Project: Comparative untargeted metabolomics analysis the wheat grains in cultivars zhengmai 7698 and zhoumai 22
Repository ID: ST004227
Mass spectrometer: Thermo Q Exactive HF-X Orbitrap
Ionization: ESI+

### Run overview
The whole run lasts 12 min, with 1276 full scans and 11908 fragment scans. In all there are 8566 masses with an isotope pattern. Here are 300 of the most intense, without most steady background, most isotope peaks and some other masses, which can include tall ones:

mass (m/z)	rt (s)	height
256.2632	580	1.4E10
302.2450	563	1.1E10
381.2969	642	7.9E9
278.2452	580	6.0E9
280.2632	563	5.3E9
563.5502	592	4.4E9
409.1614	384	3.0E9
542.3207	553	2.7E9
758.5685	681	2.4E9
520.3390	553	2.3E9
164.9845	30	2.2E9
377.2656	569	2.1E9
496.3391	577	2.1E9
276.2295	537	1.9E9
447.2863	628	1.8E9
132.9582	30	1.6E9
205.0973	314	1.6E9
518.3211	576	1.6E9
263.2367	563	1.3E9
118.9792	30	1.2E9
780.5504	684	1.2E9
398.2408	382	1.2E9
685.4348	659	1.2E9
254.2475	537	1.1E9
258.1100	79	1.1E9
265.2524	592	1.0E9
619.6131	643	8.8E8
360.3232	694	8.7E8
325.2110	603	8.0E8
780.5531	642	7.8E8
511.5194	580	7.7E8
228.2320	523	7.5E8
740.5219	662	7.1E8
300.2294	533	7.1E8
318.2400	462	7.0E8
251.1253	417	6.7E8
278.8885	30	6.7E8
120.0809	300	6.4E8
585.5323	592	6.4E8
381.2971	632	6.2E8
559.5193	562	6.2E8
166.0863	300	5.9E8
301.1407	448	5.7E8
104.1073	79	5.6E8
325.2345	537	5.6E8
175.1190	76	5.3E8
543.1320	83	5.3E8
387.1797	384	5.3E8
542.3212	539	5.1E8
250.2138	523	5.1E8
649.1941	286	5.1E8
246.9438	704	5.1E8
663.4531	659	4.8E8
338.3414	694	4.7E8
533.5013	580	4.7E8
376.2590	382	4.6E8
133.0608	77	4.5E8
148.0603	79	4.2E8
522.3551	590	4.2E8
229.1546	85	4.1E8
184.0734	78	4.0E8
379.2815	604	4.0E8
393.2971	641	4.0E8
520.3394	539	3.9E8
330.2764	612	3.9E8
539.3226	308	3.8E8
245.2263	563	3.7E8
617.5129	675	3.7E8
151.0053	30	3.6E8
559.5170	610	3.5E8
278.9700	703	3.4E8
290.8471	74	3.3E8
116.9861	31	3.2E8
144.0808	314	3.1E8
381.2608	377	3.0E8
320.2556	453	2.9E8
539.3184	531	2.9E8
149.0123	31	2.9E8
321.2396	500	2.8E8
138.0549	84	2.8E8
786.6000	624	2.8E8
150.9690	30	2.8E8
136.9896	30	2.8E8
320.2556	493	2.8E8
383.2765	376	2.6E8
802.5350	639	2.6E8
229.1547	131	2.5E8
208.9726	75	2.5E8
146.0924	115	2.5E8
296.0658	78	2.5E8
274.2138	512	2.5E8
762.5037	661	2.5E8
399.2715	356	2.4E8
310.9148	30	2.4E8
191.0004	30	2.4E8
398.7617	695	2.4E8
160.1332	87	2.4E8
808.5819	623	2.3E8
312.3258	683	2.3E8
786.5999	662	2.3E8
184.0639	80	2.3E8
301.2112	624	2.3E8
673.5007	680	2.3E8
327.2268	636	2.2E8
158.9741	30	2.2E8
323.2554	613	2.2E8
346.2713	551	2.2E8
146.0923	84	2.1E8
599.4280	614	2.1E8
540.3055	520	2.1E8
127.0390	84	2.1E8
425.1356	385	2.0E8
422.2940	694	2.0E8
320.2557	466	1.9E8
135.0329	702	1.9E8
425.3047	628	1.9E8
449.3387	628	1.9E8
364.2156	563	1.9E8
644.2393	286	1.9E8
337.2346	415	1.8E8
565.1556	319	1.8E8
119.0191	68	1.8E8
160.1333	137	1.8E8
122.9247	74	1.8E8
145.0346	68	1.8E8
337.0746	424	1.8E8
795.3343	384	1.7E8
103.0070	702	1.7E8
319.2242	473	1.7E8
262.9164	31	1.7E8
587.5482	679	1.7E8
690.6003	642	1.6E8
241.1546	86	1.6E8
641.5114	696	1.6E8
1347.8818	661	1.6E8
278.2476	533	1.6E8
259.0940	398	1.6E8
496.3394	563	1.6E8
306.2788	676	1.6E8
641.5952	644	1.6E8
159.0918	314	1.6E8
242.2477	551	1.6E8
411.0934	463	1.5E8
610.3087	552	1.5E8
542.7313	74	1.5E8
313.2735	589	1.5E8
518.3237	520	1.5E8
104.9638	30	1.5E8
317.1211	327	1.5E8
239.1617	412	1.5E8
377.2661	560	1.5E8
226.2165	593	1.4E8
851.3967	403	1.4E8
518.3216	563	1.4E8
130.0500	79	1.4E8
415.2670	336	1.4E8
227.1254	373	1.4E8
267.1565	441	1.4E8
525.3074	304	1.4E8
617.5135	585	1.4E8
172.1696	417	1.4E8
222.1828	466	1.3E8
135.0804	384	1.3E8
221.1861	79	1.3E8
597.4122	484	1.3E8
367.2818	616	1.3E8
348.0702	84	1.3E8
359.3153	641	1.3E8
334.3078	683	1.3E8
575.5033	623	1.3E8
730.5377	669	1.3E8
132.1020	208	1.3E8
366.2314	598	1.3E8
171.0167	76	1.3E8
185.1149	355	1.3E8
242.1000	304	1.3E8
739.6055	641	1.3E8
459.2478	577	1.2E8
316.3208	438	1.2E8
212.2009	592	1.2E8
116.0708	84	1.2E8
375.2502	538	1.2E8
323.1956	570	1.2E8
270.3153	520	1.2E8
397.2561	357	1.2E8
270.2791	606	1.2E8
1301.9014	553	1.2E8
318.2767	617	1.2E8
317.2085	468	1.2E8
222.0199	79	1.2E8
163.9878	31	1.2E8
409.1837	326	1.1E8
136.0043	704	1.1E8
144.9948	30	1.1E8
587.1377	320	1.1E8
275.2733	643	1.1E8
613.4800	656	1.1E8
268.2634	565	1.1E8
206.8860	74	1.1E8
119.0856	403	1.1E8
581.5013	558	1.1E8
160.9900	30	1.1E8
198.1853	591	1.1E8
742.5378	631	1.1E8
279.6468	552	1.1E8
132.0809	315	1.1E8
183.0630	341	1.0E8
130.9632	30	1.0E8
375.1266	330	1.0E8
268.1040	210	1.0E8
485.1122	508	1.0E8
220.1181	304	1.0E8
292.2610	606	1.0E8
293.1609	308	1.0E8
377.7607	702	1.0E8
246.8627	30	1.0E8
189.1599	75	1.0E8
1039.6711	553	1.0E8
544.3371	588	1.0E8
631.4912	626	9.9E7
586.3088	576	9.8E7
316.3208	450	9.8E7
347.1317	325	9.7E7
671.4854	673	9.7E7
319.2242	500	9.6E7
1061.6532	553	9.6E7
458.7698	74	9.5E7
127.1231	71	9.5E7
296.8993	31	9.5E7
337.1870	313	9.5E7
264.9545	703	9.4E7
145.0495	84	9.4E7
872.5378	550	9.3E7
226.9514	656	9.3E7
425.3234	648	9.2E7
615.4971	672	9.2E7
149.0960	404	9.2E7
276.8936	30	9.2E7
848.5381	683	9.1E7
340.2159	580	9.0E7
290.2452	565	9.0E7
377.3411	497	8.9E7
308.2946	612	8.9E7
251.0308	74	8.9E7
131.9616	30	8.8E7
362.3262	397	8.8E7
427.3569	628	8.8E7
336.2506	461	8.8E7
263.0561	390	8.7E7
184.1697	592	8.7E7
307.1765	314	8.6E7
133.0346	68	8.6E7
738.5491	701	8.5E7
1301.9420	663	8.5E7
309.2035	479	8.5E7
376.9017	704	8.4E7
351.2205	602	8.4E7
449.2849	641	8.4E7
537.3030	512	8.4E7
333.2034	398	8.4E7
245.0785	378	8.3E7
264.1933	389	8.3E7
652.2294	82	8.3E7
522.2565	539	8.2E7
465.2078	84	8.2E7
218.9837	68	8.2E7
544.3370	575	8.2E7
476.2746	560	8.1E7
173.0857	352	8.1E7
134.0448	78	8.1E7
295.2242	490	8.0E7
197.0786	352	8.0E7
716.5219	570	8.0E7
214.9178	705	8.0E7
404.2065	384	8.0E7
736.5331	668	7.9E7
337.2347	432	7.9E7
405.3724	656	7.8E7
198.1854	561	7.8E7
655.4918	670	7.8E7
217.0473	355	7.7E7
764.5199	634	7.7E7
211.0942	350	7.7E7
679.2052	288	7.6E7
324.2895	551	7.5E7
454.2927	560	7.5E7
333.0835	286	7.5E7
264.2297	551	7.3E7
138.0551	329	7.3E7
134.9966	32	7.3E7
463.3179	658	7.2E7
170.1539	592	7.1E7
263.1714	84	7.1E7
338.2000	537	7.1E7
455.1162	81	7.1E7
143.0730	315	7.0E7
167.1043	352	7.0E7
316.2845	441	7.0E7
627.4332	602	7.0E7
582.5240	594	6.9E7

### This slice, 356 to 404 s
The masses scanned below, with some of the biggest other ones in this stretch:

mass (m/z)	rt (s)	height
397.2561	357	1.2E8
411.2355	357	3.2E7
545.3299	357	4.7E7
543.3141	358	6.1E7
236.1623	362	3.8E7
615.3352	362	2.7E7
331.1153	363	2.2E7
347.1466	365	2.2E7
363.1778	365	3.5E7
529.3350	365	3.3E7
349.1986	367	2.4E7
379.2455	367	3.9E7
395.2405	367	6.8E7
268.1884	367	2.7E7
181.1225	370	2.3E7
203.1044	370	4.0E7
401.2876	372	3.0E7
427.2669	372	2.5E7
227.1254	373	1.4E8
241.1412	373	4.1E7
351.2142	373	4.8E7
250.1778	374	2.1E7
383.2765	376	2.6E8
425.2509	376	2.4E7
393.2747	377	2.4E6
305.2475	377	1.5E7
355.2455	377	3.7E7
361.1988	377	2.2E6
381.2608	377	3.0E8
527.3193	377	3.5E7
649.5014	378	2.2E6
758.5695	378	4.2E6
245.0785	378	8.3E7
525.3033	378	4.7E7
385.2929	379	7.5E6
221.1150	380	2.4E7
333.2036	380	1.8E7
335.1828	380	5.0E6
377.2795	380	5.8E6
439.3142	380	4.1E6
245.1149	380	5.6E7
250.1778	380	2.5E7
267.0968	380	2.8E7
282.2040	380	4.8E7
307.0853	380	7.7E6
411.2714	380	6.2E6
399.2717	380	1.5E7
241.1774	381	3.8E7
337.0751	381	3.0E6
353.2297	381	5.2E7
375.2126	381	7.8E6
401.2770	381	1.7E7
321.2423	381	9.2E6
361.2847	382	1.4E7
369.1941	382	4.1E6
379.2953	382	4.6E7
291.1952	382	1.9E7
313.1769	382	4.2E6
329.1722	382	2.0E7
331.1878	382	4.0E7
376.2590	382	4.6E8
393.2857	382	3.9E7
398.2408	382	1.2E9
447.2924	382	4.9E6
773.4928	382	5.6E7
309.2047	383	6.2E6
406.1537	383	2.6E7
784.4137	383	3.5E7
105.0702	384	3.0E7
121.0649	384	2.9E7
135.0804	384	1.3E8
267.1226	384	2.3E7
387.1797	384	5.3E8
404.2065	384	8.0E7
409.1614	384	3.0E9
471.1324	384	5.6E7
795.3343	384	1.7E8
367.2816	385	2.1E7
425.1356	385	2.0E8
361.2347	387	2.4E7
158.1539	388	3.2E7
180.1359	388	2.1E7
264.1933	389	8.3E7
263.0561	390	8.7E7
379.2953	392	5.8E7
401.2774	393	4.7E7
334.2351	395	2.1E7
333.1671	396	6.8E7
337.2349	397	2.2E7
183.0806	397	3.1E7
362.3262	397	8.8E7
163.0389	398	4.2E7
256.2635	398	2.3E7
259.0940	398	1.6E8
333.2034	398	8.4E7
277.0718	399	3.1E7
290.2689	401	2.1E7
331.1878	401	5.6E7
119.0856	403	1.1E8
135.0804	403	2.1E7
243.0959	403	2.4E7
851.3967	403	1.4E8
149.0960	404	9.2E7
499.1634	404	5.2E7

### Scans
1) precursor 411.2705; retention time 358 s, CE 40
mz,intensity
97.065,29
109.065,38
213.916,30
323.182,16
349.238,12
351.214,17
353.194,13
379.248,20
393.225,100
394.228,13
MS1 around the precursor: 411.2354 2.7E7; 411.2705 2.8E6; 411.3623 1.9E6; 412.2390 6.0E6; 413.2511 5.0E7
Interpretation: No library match. Formula: undetermined. By mass alone: 109.065 C7H9O+, 97.065 C6H9O+. The spectrum may be mixed.

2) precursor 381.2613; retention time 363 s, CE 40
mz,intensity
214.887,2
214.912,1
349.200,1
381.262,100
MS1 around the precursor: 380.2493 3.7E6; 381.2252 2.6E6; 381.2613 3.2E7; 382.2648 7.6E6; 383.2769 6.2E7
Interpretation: Ion formula probably C20H38NaO5+. This scan alone may not settle the call.

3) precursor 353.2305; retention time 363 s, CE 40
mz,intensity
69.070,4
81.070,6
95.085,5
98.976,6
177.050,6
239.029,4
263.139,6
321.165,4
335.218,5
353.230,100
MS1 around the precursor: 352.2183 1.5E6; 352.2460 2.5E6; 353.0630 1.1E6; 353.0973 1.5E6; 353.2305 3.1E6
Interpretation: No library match. Formula: undetermined. By mass alone: 95.085 C7H11+, 81.070 C6H9+, 69.070 C5H9+. The spectrum may be mixed.

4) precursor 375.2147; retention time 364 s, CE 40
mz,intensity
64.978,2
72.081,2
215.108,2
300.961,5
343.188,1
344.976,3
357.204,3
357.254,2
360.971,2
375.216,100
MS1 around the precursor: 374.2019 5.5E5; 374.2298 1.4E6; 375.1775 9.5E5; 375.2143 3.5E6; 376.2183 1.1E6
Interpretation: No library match. Formula: undetermined. Losses from the precursor: H2O to 357.204, CH4O to 343.188. By mass alone: 72.081 C4H10N+.

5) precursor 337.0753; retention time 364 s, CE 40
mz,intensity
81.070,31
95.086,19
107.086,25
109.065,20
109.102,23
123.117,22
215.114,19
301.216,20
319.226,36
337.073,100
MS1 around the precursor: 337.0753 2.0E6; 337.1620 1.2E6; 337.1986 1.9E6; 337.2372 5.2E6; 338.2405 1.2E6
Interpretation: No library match. Formula: undetermined. By mass alone: 123.117 C9H15+, 109.102 C8H13+, 109.065 C7H9O+, 107.086 C8H11+, 95.086 C7H11+, 81.070 C6H9+. The spectrum may be mixed.

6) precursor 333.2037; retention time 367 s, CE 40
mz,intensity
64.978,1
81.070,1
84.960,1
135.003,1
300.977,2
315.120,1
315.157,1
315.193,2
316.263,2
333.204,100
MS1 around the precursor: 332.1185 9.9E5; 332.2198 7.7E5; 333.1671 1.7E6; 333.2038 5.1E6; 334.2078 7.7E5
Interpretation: Ion formula probably C18H30NaO4+.

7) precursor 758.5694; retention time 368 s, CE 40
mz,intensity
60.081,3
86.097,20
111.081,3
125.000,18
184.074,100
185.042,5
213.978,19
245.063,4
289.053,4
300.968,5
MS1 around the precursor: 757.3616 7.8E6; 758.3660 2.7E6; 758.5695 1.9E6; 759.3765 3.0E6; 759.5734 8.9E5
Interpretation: Lipid PC 34:2 (C42H80NO8P, [M+H]+); chains and positions are not fixed.
Peak formulas, by exact mass: 184.074 C5H15NO4P+; 125.000 C2H6O4P+; 86.097 C5H12N+

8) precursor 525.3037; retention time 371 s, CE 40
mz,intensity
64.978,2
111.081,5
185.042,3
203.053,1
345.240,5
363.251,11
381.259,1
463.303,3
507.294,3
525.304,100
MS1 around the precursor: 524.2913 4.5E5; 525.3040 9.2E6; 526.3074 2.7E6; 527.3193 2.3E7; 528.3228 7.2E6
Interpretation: Likely formula C26H46O9 ([M+Na]+, ion C26H46NaO9+).
Peak formulas, by exact mass: 525.304 precursor; 507.294 C26H44NaO8+; 463.303 C25H44NaO6+; 363.251 C20H36NaO4+; 345.240 C20H34NaO3+; 203.053 C6H12NaO6+; 185.042 C6H10NaO5+; 111.081 C7H11O+

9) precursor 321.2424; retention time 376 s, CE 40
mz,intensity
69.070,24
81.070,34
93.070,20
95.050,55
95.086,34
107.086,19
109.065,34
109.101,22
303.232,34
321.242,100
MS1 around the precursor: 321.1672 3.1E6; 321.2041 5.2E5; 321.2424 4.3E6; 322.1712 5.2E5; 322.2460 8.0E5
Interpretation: Ion formula C20H33O3+; adduct and structure open.
Peak formulas, by exact mass: 321.242 precursor; 303.232 C20H31O2+; 109.101 C8H13+; 109.065 C7H9O+; 107.086 C8H11+; 95.086 C7H11+; 95.050 C6H7O+; 93.070 C7H9+; 81.070 C6H9+; 69.070 C5H9+

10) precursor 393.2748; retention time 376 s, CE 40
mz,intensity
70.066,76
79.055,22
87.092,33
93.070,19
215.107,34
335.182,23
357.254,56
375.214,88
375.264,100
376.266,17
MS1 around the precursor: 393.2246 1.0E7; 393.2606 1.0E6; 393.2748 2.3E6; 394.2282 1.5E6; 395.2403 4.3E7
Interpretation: Likely formula C22H36N2O4 ([M+H]+, ion C22H37N2O4+). The spectrum may be mixed.
Peak formulas, by exact mass: 375.264 C22H35N2O3+; 357.254 C22H33N2O2+; 215.107 C14H15O2+; 93.070 C7H9+; 87.092 C4H11N2+; 79.055 C6H7+; 70.066 C4H8N+

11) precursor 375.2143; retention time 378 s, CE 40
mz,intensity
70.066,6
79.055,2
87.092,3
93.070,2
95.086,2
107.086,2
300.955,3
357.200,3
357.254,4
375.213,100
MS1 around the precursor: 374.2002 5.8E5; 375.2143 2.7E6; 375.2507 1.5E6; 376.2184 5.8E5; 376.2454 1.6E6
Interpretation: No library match. Formula: undetermined. By mass alone: 107.086 C8H11+, 95.086 C7H11+, 93.070 C7H9+, 87.092 C4H11N2+, 79.055 C6H7+, 70.066 C4H8N+. The spectrum may be mixed.

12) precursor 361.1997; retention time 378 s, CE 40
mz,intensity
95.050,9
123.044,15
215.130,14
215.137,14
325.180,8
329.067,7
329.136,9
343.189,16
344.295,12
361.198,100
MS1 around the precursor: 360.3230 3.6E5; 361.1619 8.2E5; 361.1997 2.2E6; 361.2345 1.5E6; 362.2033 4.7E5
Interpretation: Ion formula probably C19H30NaO5+. This ion alone may not settle the call. The spectrum may be mixed.
Peak formulas, by exact mass: 361.198 precursor; 343.189 C19H28NaO4+; 123.044 C7H7O2+; 95.050 C6H7O+

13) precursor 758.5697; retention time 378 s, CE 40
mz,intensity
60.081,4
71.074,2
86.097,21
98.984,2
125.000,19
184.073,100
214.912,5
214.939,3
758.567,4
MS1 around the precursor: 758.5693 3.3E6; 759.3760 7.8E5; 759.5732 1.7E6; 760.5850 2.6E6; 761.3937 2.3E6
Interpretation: PC 34:2, C42H80NO8P, [M+H]+; phosphatidylcholine by its class-specific fragments.
Peak formulas, by exact mass: 758.567 precursor; 184.073 C5H15NO4P+; 125.000 C2H6O4P+; 86.097 C5H12N+

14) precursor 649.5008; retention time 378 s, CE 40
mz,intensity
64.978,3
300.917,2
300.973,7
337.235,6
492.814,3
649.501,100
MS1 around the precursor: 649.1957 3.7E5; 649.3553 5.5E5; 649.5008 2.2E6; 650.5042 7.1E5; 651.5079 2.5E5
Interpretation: Likely inorganic or metal-containing ion.

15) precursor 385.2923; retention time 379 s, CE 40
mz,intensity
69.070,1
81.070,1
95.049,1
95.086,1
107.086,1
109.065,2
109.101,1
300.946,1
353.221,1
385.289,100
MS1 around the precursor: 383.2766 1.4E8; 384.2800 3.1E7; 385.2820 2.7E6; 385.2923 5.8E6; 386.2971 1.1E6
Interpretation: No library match. Formula: undetermined. By mass alone: 109.101 C8H13+, 109.065 C7H9O+, 107.086 C8H11+, 95.086 C7H11+, 95.049 C6H7O+, 81.070 C6H9+, 69.070 C5H9+.

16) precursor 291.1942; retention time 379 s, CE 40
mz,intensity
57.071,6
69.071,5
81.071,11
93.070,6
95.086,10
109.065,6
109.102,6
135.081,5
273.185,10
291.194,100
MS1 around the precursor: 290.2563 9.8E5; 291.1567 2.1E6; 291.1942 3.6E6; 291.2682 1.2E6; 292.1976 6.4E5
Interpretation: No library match. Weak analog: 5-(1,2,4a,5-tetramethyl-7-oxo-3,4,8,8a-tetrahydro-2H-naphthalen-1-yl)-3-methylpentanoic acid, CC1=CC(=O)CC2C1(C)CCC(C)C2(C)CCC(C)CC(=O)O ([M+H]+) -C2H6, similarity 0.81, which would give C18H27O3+. Tentative formulas, best first: C18H27O3+ 0.90. If C18H27O3+: peaks explained: 273.185 C18H25O2+, 135.081 C9H11O+, 109.102 C8H13+, 109.065 C7H9O+, 95.086 C7H11+, 93.070 C7H9+, 81.071 C6H9+, 69.071 C5H9+, 57.071 C4H9+. Losses from the precursor: H2O to 273.185. The spectrum may be mixed.

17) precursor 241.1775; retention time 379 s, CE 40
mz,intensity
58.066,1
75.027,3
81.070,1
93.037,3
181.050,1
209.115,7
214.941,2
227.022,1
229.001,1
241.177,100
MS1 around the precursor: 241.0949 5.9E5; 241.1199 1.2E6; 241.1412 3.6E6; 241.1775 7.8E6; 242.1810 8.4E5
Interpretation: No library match. Formula: undetermined.

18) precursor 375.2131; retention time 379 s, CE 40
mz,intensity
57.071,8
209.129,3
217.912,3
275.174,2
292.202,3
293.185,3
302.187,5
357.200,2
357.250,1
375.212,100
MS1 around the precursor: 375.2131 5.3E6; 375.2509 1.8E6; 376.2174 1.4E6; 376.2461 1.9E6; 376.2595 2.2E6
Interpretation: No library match. Formula: undetermined. By mass alone: 57.071 C4H9+.

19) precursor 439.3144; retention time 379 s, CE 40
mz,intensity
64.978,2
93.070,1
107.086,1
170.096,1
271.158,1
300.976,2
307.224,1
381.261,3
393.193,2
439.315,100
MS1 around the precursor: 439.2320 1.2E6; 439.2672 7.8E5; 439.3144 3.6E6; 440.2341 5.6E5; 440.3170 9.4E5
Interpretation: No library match. Formula: undetermined. By mass alone: 170.096 C12H12N+, 107.086 C8H11+, 93.070 C7H9+.

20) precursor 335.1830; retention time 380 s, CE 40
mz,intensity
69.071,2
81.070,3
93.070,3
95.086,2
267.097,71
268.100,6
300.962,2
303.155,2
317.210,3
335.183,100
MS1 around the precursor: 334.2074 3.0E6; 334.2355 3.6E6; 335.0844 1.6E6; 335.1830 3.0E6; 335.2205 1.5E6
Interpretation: Ion formula probably C17H28NaO5+. This spectrum alone may not be enough to confirm it. The spectrum may be mixed.

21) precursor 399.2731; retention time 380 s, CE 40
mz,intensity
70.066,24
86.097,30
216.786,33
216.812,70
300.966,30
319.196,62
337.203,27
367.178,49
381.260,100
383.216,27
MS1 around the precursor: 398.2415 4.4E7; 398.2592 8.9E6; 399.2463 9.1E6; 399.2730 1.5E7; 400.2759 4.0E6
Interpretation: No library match. Formula: undetermined. By mass alone: 86.097 C5H12N+, 70.066 C4H8N+.

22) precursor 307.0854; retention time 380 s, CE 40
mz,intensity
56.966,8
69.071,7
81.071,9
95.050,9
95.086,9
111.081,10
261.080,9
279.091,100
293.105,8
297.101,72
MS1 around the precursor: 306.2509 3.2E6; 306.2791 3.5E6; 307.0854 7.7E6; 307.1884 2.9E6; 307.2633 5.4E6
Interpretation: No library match. Formula: undetermined. Losses from the precursor: CO to 279.091. By mass alone: 111.081 C7H11O+, 95.086 C7H11+, 95.050 C6H7O+, 81.071 C6H9+, 69.071 C5H9+. The spectrum may be mixed.

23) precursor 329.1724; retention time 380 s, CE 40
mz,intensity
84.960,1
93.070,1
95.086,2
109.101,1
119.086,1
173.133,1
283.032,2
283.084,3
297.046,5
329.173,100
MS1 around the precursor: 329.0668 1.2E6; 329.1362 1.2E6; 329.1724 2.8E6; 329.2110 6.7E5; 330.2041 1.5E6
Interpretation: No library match. Formula: undetermined. By mass alone: 173.133 C13H17+, 119.086 C9H11+, 109.101 C8H13+, 95.086 C7H11+, 93.070 C7H9+. The spectrum may be mixed.

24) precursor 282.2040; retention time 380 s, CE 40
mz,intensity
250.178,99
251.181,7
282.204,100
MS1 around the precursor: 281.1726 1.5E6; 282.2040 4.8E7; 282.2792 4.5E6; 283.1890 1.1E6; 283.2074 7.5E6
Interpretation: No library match. Tentative formulas, best first: C14H29NNaO3+ 0.10. Losses from the precursor: CH4O to 250.178.

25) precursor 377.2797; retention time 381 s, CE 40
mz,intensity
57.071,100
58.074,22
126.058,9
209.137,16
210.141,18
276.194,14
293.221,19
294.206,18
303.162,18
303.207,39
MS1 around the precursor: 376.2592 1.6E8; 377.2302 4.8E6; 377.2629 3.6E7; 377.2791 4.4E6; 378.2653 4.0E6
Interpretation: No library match. Tentative formulas, best first: C22H37N2O3+ 0.21. By mass alone: 57.071 C4H9+. The spectrum may be mixed.

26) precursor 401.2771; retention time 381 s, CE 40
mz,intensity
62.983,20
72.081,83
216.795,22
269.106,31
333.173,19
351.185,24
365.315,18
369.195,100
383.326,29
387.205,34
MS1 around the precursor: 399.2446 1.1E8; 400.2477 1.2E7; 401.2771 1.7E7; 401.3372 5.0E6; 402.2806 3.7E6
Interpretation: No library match. Formula: undetermined. By mass alone: 72.081 C4H10N+.

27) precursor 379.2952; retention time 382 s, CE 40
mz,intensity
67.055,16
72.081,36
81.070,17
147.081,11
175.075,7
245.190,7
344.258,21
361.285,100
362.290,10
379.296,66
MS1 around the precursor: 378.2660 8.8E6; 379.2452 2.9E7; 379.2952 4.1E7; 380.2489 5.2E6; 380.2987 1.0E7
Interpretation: Likely formula C22H38N2O3 ([M+H]+, ion C22H39N2O3+).
Peak formulas, by exact mass: 379.296 precursor; 361.285 C22H37N2O2+; 344.258 C22H34NO2+; 245.190 C17H25O+; 175.075 C11H11O2+; 147.081 C10H11O+; 81.070 C6H9+; 72.081 C4H10N+; 67.055 C5H7+

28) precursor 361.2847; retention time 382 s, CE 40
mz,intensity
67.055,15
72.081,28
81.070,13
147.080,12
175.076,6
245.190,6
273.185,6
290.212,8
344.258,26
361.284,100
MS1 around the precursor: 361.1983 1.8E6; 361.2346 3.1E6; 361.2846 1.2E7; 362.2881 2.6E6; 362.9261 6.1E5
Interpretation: Elutes with scan 27, and the two masses fit one molecule, C22H38N2O3, as [M+H]+ there and [M+H-H2O]+ here. So this ion is probably C22H37N2O2+.
Peak formulas, by exact mass: 361.284 precursor; 344.258 C22H34NO2+; 290.212 C18H28NO2+; 273.185 C18H25O2+; 245.190 C17H25O+; 175.076 C11H11O2+; 147.080 C10H11O+; 81.070 C6H9+; 72.081 C4H10N+; 67.055 C5H7+

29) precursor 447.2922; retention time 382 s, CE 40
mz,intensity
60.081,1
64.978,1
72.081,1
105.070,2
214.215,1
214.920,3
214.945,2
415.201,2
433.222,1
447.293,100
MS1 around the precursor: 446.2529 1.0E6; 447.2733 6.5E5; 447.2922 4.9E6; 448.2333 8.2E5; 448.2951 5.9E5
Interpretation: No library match. Formula: undetermined. By mass alone: 105.070 C8H9+, 72.081 C4H10N+, 60.081 C3H10N+.

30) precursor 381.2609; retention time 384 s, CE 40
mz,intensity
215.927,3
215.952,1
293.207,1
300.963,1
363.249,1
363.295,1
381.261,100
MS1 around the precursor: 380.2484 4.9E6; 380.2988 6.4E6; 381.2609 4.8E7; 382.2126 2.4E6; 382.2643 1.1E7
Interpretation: Ion formula probably C20H38NaO5+. This scan alone may not settle the call.

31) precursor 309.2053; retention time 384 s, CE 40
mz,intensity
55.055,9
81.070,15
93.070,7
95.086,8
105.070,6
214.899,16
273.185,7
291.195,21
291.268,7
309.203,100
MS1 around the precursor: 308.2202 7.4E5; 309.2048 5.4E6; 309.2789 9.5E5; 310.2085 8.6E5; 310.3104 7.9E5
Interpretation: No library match. Formula: undetermined. Losses from the precursor: H2O to 291.195, 2 H2O to 273.185. By mass alone: 105.070 C8H9+, 95.086 C7H11+, 93.070 C7H9+, 81.070 C6H9+, 55.055 C4H7+.

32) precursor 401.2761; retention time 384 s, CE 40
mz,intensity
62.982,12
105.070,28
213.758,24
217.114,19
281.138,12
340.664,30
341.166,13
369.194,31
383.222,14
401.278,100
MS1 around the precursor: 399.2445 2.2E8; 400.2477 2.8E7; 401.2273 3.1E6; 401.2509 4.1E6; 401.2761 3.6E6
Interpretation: Elutes with scan 27, and together they fit one molecule, C22H38N2O3, as [M+H]+ there and [M+Na]+ here. That would make the ion C22H38N2NaO3+.

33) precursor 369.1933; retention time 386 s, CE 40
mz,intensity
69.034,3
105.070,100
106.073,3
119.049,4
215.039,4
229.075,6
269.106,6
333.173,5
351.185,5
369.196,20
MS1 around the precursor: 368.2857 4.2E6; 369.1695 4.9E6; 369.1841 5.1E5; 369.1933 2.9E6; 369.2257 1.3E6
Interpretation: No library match. Tentative formulas, best first: C16H33O7S+ 0.19. By mass alone: 105.070 C8H9+. The spectrum may be mixed.

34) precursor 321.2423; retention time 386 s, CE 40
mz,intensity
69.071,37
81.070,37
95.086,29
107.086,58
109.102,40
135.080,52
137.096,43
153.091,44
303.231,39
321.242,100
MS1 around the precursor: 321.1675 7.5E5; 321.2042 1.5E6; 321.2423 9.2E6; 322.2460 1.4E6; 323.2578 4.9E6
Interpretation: Ion formula C20H33O3+; adduct and structure open.
Peak formulas, by exact mass: 321.242 precursor; 303.231 C20H31O2+; 153.091 C9H13O2+; 137.096 C9H13O+; 135.080 C9H11O+; 109.102 C8H13+; 107.086 C8H11+; 95.086 C7H11+; 81.070 C6H9+; 69.071 C5H9+

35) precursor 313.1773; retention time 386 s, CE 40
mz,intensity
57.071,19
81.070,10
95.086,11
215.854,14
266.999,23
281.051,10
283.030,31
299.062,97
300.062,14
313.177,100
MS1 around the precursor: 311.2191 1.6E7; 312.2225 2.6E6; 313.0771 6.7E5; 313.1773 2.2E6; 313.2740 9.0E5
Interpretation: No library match. Formula: undetermined. By mass alone: 95.086 C7H11+, 81.070 C6H9+, 57.071 C4H9+.

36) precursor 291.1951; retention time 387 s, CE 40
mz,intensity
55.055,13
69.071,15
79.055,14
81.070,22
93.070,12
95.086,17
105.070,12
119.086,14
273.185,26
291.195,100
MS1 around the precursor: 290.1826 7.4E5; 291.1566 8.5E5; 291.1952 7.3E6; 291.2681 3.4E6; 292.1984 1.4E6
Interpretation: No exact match. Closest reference: FA 18:3;O2 ([M+H-H2O]+ 293.2111), shifted by -2.0157 (-H2). That gives C18H27O3+. Treat the relationship as a lead only.
Peak formulas, by exact mass: 291.195 precursor; 273.185 C18H25O2+; 119.086 C9H11+; 105.070 C8H9+; 95.086 C7H11+; 93.070 C7H9+; 81.070 C6H9+; 79.055 C6H7+; 69.071 C5H9+; 55.055 C4H7+

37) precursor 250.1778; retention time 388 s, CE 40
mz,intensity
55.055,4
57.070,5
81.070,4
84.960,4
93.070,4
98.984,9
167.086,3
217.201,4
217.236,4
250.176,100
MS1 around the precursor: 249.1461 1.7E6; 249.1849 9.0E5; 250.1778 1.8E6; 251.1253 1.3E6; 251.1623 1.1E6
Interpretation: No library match. Formula: undetermined. By mass alone: 81.070 C6H9+, 57.070 C4H9+, 55.055 C4H7+.

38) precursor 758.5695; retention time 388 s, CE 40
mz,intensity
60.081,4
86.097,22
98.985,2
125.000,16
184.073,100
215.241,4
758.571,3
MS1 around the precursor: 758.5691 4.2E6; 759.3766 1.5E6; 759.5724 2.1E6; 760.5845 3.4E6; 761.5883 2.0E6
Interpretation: Level 3: PC 34:2 | C42H80NO8P | [M+H]+. Only the total of carbons and double bonds is known.
Peak formulas, by exact mass: 758.571 precursor; 184.073 C5H15NO4P+; 125.000 C2H6O4P+; 86.097 C5H12N+

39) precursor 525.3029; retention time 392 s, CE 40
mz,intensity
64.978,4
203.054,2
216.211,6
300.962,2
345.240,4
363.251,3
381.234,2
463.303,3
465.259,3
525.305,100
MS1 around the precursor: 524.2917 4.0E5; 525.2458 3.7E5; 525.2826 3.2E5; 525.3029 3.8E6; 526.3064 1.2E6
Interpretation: Likely formula C26H46O9 ([M+Na]+, ion C26H46NaO9+).

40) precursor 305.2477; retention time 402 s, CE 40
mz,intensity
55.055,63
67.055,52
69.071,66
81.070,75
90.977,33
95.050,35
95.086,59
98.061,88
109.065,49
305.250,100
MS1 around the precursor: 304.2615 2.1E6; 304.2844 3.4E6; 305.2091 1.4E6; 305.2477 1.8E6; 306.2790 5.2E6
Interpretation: Ion formula C20H33O2+; adduct and structure open. The spectrum may be mixed.
Peak formulas, by exact mass: 305.250 precursor; 109.065 C7H9O+; 95.086 C7H11+; 95.050 C6H7O+; 81.070 C6H9+; 69.071 C5H9+; 67.055 C5H7+; 55.055 C4H7+

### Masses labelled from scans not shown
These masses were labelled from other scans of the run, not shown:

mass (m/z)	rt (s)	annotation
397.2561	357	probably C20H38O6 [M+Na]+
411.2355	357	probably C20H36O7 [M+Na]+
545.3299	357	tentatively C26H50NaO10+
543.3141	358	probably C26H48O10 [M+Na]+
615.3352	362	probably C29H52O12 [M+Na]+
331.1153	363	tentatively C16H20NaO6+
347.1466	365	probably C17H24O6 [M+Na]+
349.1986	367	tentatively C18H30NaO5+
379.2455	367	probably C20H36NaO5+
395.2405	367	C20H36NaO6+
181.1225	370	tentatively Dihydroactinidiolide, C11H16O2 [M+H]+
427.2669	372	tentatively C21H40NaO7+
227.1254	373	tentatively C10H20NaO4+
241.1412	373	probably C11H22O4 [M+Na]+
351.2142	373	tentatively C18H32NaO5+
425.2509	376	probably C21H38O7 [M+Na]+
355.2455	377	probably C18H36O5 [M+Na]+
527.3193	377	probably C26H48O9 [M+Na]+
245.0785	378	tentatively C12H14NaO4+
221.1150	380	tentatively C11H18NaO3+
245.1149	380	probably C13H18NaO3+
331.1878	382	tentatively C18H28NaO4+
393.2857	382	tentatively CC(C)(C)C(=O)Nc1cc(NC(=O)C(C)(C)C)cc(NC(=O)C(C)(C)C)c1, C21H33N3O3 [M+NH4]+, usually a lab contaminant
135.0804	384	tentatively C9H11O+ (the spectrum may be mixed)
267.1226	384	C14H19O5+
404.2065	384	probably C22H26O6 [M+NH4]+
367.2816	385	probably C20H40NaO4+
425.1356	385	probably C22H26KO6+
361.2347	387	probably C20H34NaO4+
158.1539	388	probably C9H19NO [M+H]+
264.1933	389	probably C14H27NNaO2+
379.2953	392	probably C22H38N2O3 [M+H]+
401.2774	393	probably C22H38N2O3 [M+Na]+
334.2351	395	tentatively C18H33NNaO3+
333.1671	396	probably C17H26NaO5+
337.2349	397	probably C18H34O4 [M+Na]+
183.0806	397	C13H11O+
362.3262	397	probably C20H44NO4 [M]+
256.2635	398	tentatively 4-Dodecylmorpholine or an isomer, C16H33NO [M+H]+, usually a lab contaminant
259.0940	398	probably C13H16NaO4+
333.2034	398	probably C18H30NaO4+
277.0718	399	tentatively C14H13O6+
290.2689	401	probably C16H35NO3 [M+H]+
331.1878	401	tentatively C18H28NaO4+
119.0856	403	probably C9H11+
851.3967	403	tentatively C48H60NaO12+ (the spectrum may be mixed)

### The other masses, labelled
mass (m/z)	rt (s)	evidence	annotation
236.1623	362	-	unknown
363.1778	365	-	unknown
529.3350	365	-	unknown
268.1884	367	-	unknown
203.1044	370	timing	probably [M+Na]+ of the molecule that gives 181.1225 (tentatively Dihydroactinidiolide)
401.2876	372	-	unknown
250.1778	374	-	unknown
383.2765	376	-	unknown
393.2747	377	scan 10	probably C22H36N2O4 [M+H]+ (the spectrum may be mixed)
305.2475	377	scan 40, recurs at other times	C20H33O2+ (the spectrum may be mixed) (perhaps background, or a peak's tail)
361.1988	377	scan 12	tentatively C19H30NaO5+ (the spectrum may be mixed)
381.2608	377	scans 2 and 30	tentatively C20H38NaO5+
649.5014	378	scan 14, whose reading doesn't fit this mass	unknown
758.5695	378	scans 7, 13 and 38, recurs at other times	PC 34:2, C42H80NO8P [M+H]+ (perhaps background, or a peak's tail)
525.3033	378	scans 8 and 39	probably C26H46O9 [M+Na]+
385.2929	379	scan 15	unknown
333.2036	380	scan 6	tentatively C18H30NaO4+
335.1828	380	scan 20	tentatively C17H28NaO5+ (the spectrum may be mixed)
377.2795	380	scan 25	unknown
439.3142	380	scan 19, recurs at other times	unknown (perhaps background, or a peak's tail)
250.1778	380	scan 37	unknown
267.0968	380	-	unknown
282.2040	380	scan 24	unknown
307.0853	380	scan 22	unknown
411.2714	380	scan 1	unknown
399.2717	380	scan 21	unknown
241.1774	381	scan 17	unknown
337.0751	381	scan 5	unknown
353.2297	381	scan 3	unknown
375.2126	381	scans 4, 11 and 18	unknown
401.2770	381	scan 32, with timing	probably [M+Na]+ of the molecule that gives 379.2953 (C22H38N2O3)
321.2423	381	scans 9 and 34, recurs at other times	C20H33O3+ (perhaps background, or a peak's tail)
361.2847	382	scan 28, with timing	probably [M+H-H2O]+ of the molecule that gives 379.2953 (C22H38N2O3)
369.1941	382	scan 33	unknown
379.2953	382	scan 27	probably C22H38N2O3 [M+H]+
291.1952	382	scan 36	C18H27O3+
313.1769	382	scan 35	unknown
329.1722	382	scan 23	unknown
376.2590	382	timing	probably [M+H]+ of the molecule that gives 393.2857 (C21H33N3O3), usually a lab contaminant
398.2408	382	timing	probably [M+Na]+ of the molecule that gives 393.2857 (C21H33N3O3), usually a lab contaminant
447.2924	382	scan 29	unknown
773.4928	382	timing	probably [2M+Na]+ of the molecule that gives 393.2857 (C21H33N3O3), usually a lab contaminant
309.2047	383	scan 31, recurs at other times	unknown (perhaps background, or a peak's tail)
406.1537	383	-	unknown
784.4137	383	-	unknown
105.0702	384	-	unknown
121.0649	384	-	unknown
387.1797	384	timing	probably [M+H]+ of the molecule that gives 404.2065 (C22H26O6)
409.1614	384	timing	probably [M+Na]+ of the molecule that gives 404.2065 (C22H26O6)
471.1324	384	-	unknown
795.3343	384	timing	probably [2M+Na]+ of the molecule that gives 404.2065 (C22H26O6)
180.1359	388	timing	probably [M+Na]+ of the molecule that gives 158.1539 (C9H19NO)
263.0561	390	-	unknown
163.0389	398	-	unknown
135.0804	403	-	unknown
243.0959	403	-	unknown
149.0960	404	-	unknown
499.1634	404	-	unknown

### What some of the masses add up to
- At 370 s, 2 masses probably come from one molecule, tentatively Dihydroactinidiolide (C11H16O2): 181.1225 [M+H]+ and 203.1044 [M+Na]+.
- At 382 s, 3 masses probably come from one molecule, C22H38N2O3: 379.2953 [M+H]+, 401.2770 [M+Na]+ and 361.2847 [M+H-H2O]+.
- At 382 s, 4 masses probably come from one molecule, tentatively CC(C)(C)C(=O)Nc1cc(NC(=O)C(C)(C)C)cc(NC(=O)C(C)(C)C)c1 (C21H33N3O3), usually a lab contaminant: 393.2857 [M+NH4]+, 376.2590 [M+H]+, 398.2408 [M+Na]+ and 773.4928 [2M+Na]+.
- At 384 s, 4 masses probably come from one molecule, C22H26O6: 404.2065 [M+NH4]+, 387.1797 [M+H]+, 409.1614 [M+Na]+ and 795.3343 [2M+Na]+.
- At 388 s, 2 masses probably come from one molecule, C9H19NO: 158.1539 [M+H]+ and 180.1359 [M+Na]+.